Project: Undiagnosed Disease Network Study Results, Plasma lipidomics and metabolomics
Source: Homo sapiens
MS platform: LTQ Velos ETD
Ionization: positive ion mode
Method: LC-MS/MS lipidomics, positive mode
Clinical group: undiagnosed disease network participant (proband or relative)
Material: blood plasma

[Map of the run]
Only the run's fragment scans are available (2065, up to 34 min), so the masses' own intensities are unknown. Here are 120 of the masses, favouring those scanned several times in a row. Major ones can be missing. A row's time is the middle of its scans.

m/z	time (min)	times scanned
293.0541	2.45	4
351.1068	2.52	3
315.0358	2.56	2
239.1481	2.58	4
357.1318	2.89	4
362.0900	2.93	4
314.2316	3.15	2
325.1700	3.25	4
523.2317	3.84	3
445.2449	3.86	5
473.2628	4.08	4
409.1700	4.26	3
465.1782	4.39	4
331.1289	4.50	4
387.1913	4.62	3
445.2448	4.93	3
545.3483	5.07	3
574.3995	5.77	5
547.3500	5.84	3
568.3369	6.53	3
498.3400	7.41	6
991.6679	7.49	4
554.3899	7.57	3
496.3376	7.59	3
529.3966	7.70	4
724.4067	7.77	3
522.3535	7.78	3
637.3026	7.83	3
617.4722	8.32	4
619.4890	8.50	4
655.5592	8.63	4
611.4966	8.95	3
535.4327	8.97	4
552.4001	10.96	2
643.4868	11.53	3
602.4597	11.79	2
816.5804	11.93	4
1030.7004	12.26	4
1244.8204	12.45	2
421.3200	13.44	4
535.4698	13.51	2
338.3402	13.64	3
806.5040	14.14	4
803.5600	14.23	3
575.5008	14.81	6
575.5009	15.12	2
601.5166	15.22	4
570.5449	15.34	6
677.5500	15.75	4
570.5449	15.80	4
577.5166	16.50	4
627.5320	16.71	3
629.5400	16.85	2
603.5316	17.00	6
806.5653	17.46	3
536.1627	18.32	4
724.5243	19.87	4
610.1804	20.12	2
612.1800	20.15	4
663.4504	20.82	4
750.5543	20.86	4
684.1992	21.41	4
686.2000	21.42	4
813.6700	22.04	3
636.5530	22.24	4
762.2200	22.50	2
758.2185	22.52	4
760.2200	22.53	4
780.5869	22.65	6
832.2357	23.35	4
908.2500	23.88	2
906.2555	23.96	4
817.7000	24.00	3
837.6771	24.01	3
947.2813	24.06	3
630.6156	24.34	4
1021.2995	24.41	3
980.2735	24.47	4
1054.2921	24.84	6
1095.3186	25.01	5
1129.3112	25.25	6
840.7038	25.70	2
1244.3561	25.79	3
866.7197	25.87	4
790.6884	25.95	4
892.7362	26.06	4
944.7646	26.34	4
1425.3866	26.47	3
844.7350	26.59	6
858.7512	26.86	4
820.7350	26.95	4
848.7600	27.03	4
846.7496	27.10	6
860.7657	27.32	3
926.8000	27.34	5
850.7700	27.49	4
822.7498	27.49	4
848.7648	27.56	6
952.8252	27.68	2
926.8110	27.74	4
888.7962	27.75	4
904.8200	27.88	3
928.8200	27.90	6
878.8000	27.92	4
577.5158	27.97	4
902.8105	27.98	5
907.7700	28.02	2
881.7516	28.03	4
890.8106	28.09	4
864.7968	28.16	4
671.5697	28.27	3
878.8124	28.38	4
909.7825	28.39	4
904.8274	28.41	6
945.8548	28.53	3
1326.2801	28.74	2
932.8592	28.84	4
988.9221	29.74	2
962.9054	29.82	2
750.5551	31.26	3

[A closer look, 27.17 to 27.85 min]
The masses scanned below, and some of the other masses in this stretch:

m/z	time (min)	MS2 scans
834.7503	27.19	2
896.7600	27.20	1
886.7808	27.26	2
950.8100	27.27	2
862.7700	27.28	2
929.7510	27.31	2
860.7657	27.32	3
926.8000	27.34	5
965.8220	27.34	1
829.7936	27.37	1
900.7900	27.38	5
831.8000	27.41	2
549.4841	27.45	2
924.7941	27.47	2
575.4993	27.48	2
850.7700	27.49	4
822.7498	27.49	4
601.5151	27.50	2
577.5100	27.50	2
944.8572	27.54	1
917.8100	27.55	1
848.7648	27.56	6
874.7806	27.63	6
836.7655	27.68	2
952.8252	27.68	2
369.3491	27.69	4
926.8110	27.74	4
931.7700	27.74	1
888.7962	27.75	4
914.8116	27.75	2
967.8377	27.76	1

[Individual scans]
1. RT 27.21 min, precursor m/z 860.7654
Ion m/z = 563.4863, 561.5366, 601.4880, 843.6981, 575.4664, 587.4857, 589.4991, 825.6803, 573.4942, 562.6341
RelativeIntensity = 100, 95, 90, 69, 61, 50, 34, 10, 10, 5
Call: Composition C54H102NO6+; not identified further.

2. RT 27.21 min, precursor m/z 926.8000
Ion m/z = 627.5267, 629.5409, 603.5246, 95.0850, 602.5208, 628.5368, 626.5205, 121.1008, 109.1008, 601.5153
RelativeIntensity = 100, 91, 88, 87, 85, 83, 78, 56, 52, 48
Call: Ion formula probably C59H106NO6+. What was isolated is the M+2 isotope of that ion.

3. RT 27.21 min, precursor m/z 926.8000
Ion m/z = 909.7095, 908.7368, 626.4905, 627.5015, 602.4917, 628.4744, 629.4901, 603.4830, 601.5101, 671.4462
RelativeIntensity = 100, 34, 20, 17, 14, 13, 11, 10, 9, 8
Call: Ion formula probably C59H106NO6+. What was isolated is the M+2 isotope of that ion.

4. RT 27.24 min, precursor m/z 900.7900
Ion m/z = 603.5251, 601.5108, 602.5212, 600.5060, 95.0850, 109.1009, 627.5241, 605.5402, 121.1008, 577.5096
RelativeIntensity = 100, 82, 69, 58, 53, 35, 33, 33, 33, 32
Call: Composition C57H104NO6+; not identified further. What was isolated is the M+2 isotope of that ion.

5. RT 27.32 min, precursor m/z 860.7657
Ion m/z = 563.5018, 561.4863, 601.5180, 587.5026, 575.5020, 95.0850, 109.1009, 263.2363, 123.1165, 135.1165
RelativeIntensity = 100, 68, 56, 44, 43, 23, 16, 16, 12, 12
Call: [M+NH4]+ of TG 51:3, C54H98O6 (rule-based lipid annotation).

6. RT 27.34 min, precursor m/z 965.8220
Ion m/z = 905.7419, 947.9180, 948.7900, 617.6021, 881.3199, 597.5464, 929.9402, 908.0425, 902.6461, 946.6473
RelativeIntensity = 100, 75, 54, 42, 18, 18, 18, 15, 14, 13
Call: Ion formula probably C61H109N2O6+. Another ion of the same compound would help confirm this.

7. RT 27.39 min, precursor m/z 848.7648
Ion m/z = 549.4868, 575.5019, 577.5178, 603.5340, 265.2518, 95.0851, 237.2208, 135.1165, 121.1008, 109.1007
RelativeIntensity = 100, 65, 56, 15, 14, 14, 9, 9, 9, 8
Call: Lipid: TG 50:2 (C53H98O6, [M+NH4]+). Only the total of carbons and double bonds is known.

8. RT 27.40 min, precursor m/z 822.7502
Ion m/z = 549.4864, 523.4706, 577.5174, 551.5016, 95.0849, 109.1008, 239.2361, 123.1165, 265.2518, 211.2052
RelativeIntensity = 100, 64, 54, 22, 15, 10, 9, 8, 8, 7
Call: Lipid: TG 48:1 (C51H96O6, [M+NH4]+).

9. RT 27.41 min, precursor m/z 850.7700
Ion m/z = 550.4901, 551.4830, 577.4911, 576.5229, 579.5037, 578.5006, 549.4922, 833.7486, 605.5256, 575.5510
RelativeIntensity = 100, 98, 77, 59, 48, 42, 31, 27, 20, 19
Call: Ion formula probably C53H102NO6+. What was isolated is the M+2 isotope of that ion.

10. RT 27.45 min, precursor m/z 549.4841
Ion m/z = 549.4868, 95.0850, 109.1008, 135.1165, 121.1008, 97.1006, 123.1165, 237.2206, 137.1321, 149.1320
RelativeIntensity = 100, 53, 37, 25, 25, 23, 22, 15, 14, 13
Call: Composition C35H65O4+; not identified further. Confidence 0.99.

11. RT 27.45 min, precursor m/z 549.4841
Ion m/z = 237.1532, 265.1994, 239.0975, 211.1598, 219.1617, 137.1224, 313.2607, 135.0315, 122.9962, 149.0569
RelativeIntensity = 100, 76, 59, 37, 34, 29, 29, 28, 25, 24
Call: Composition C35H65O4+; not identified further. A better scan would help confirm this. Some main peaks are unassigned, so the spectrum may be mixed.

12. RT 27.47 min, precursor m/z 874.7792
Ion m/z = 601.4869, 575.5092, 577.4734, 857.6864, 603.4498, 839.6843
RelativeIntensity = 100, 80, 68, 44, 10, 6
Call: Composition C55H104NO6+; not identified further. A better scan would help confirm this.

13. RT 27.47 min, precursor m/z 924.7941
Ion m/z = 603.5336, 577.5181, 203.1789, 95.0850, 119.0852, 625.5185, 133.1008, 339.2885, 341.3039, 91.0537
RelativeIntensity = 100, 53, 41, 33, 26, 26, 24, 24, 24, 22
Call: Lipid: TG 56:6 (C59H102O6, [M+NH4]+). Only the total of carbons and double bonds is known.

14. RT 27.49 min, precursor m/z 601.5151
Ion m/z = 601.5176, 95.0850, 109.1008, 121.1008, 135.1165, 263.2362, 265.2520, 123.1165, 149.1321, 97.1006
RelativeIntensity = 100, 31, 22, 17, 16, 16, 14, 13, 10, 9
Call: Ion C39H69O4+, likely [M+H-H2O]+ of C39H70O5; structure open. Confidence 0.85.

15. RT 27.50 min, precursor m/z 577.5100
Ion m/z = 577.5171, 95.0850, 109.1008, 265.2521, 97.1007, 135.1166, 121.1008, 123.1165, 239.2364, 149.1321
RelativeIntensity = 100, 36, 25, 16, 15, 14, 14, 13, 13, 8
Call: By mass alone: 135.1166 C10H15+, 121.1008 C9H13+, 109.1008 C8H13+, 97.1007 C7H13+, 95.0850 C7H11+.

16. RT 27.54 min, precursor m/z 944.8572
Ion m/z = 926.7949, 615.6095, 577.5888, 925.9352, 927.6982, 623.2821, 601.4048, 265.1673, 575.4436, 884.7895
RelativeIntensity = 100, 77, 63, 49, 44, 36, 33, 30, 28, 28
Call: Ion formula probably C60H114NO6+.

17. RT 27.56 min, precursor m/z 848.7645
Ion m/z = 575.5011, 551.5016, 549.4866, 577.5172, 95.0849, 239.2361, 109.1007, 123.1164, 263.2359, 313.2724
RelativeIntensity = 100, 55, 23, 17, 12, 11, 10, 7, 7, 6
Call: Lipid: TG 50:2 (C53H98O6, [M+NH4]+).

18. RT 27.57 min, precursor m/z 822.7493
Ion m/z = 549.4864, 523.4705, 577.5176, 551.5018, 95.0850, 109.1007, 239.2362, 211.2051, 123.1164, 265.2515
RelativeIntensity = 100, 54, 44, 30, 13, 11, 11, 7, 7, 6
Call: Lipid: TG 48:1 (C51H96O6, [M+NH4]+).

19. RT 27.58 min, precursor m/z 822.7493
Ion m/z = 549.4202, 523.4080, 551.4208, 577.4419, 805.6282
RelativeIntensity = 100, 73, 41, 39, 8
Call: Composition C51H100NO6+; not identified further. A better scan would help confirm this. Some main peaks are unassigned, so the spectrum may be mixed.

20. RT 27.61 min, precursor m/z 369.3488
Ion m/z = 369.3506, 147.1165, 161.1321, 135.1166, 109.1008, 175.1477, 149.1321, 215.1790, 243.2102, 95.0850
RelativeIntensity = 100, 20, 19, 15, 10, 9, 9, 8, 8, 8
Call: Composition C27H45+; not identified further. Confidence 1.00.

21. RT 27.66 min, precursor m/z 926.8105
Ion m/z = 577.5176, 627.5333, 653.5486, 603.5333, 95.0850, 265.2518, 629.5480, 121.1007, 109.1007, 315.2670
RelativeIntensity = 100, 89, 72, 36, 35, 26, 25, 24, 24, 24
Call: Level 3: TG 56:5 | C59H104O6 | [M+NH4]+.

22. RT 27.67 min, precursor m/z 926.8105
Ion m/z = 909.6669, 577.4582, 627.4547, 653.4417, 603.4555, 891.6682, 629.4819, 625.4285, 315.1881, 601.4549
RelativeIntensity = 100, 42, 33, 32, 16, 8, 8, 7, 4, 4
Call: Ion formula probably C59H108NO6+. Some main peaks are unassigned, so the spectrum may be mixed.

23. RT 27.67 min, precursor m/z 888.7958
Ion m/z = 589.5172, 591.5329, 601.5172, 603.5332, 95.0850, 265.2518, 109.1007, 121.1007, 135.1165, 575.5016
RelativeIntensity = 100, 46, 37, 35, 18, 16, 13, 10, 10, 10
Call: triacylglycerol; TG 53:3; C56H102O6; [M+NH4]+.

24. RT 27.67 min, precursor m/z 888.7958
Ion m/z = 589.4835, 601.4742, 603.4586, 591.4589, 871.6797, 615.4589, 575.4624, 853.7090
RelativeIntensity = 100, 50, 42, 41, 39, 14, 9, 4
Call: Ion formula probably C56H106NO6+. A better scan would help confirm this. Some main peaks are unassigned, so the spectrum may be mixed.

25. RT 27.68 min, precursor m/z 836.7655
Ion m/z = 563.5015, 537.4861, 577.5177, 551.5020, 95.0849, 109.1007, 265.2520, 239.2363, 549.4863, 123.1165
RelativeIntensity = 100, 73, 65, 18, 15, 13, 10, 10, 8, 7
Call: [M+NH4]+ of TG 49:1, C52H98O6 (rule-based lipid annotation).

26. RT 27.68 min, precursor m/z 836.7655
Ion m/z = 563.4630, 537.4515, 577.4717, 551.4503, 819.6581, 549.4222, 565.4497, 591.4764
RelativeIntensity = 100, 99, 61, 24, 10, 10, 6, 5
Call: Composition C52H102NO6+; not identified further. A better scan would help confirm this. Some main peaks are unassigned, so the spectrum may be mixed.

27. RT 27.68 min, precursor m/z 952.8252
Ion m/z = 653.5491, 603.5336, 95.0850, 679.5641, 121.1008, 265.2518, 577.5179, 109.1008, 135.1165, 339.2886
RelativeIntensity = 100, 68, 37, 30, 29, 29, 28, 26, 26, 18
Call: Level 3: TG 58:6 | C61H106O6 | [M+NH4]+. Only the total of carbons and double bonds is known.

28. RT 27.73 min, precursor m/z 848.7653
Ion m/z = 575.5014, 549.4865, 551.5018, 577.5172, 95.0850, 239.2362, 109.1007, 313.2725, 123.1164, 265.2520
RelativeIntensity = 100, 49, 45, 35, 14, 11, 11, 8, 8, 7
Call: triacylglycerol; TG 50:2; C53H98O6; [M+NH4]+.

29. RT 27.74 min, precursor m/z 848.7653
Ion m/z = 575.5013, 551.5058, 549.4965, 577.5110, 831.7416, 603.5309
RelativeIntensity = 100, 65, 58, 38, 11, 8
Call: triacylglycerol; TG 50:2; C53H98O6; [M+NH4]+.

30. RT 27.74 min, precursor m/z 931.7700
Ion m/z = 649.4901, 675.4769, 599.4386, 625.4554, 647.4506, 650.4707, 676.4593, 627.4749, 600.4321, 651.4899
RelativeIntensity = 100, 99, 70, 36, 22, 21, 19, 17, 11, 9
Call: Comes out with scan 21, and together they fit one molecule, C59H104O6, as [M+NH4]+ there and [M+Na]+ here. Without that clue: Ion formula probably C61H103O6+. A better scan would help confirm this.

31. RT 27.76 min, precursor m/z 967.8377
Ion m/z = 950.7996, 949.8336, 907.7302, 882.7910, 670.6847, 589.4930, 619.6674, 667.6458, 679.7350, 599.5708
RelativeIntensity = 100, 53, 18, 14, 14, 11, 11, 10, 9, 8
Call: Composition C61H111N2O6+; not identified further. Another ion of the same compound would help confirm this.

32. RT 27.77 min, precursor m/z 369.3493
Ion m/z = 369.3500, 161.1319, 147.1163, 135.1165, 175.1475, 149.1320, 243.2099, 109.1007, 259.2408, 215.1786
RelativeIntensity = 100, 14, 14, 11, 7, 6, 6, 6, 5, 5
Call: Composition C27H45+; not identified further. Confidence 1.00. Class: Steroids and steroid derivatives.

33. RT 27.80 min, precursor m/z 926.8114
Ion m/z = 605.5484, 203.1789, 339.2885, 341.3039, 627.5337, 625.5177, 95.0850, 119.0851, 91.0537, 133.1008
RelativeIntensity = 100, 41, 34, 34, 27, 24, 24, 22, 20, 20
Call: triacylglycerol; TG 56:5; C59H104O6; [M+NH4]+.

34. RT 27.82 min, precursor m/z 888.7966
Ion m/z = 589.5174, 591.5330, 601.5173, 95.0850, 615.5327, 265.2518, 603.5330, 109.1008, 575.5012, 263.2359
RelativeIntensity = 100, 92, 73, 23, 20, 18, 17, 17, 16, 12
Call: Level 3: TG 53:3 | C56H102O6 | [M+NH4]+. Only the total of carbons and double bonds is known.

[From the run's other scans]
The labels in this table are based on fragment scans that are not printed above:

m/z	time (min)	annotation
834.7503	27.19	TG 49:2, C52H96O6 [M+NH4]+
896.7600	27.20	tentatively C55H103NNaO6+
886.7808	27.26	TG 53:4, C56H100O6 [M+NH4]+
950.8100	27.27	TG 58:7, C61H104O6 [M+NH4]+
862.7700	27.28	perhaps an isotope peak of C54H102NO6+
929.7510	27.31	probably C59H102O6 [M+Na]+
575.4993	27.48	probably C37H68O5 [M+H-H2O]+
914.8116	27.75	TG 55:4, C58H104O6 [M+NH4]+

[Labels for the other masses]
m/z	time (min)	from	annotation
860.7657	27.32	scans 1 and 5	TG 51:3, C54H98O6 [M+NH4]+
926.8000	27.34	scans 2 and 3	perhaps an isotope peak of C59H106NO6+
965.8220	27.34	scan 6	tentatively C61H109N2O6+
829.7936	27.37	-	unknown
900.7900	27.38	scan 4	perhaps an isotope peak of C57H104NO6+
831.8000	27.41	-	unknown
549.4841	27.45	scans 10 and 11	C35H65O4+
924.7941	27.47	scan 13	TG 56:6, C59H102O6 [M+NH4]+
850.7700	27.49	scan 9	perhaps an isotope peak of C53H102NO6+
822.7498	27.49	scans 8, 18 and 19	TG 48:1, C51H96O6 [M+NH4]+
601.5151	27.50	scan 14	probably C39H70O5 [M+H-H2O]+
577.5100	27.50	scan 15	unknown
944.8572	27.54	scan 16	tentatively C60H114NO6+
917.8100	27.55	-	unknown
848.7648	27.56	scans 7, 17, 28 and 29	TG 50:2, C53H98O6 [M+NH4]+
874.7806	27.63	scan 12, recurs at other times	probably C55H104NO6+ (perhaps background, or a peak's tail)
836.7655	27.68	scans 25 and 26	TG 49:1, C52H98O6 [M+NH4]+
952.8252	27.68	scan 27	TG 58:6, C61H106O6 [M+NH4]+
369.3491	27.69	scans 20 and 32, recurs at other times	C27H45+ (perhaps background, or a peak's tail)
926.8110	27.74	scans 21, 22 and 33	TG 56:5, C59H104O6 [M+NH4]+
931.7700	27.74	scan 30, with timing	tentatively C61H103O6+, though it may just be [M+Na]+ of the molecule that gives 926.8110 (TG 56:5)
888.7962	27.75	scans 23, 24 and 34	TG 53:3, C56H102O6 [M+NH4]+
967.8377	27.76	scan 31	probably C61H111N2O6+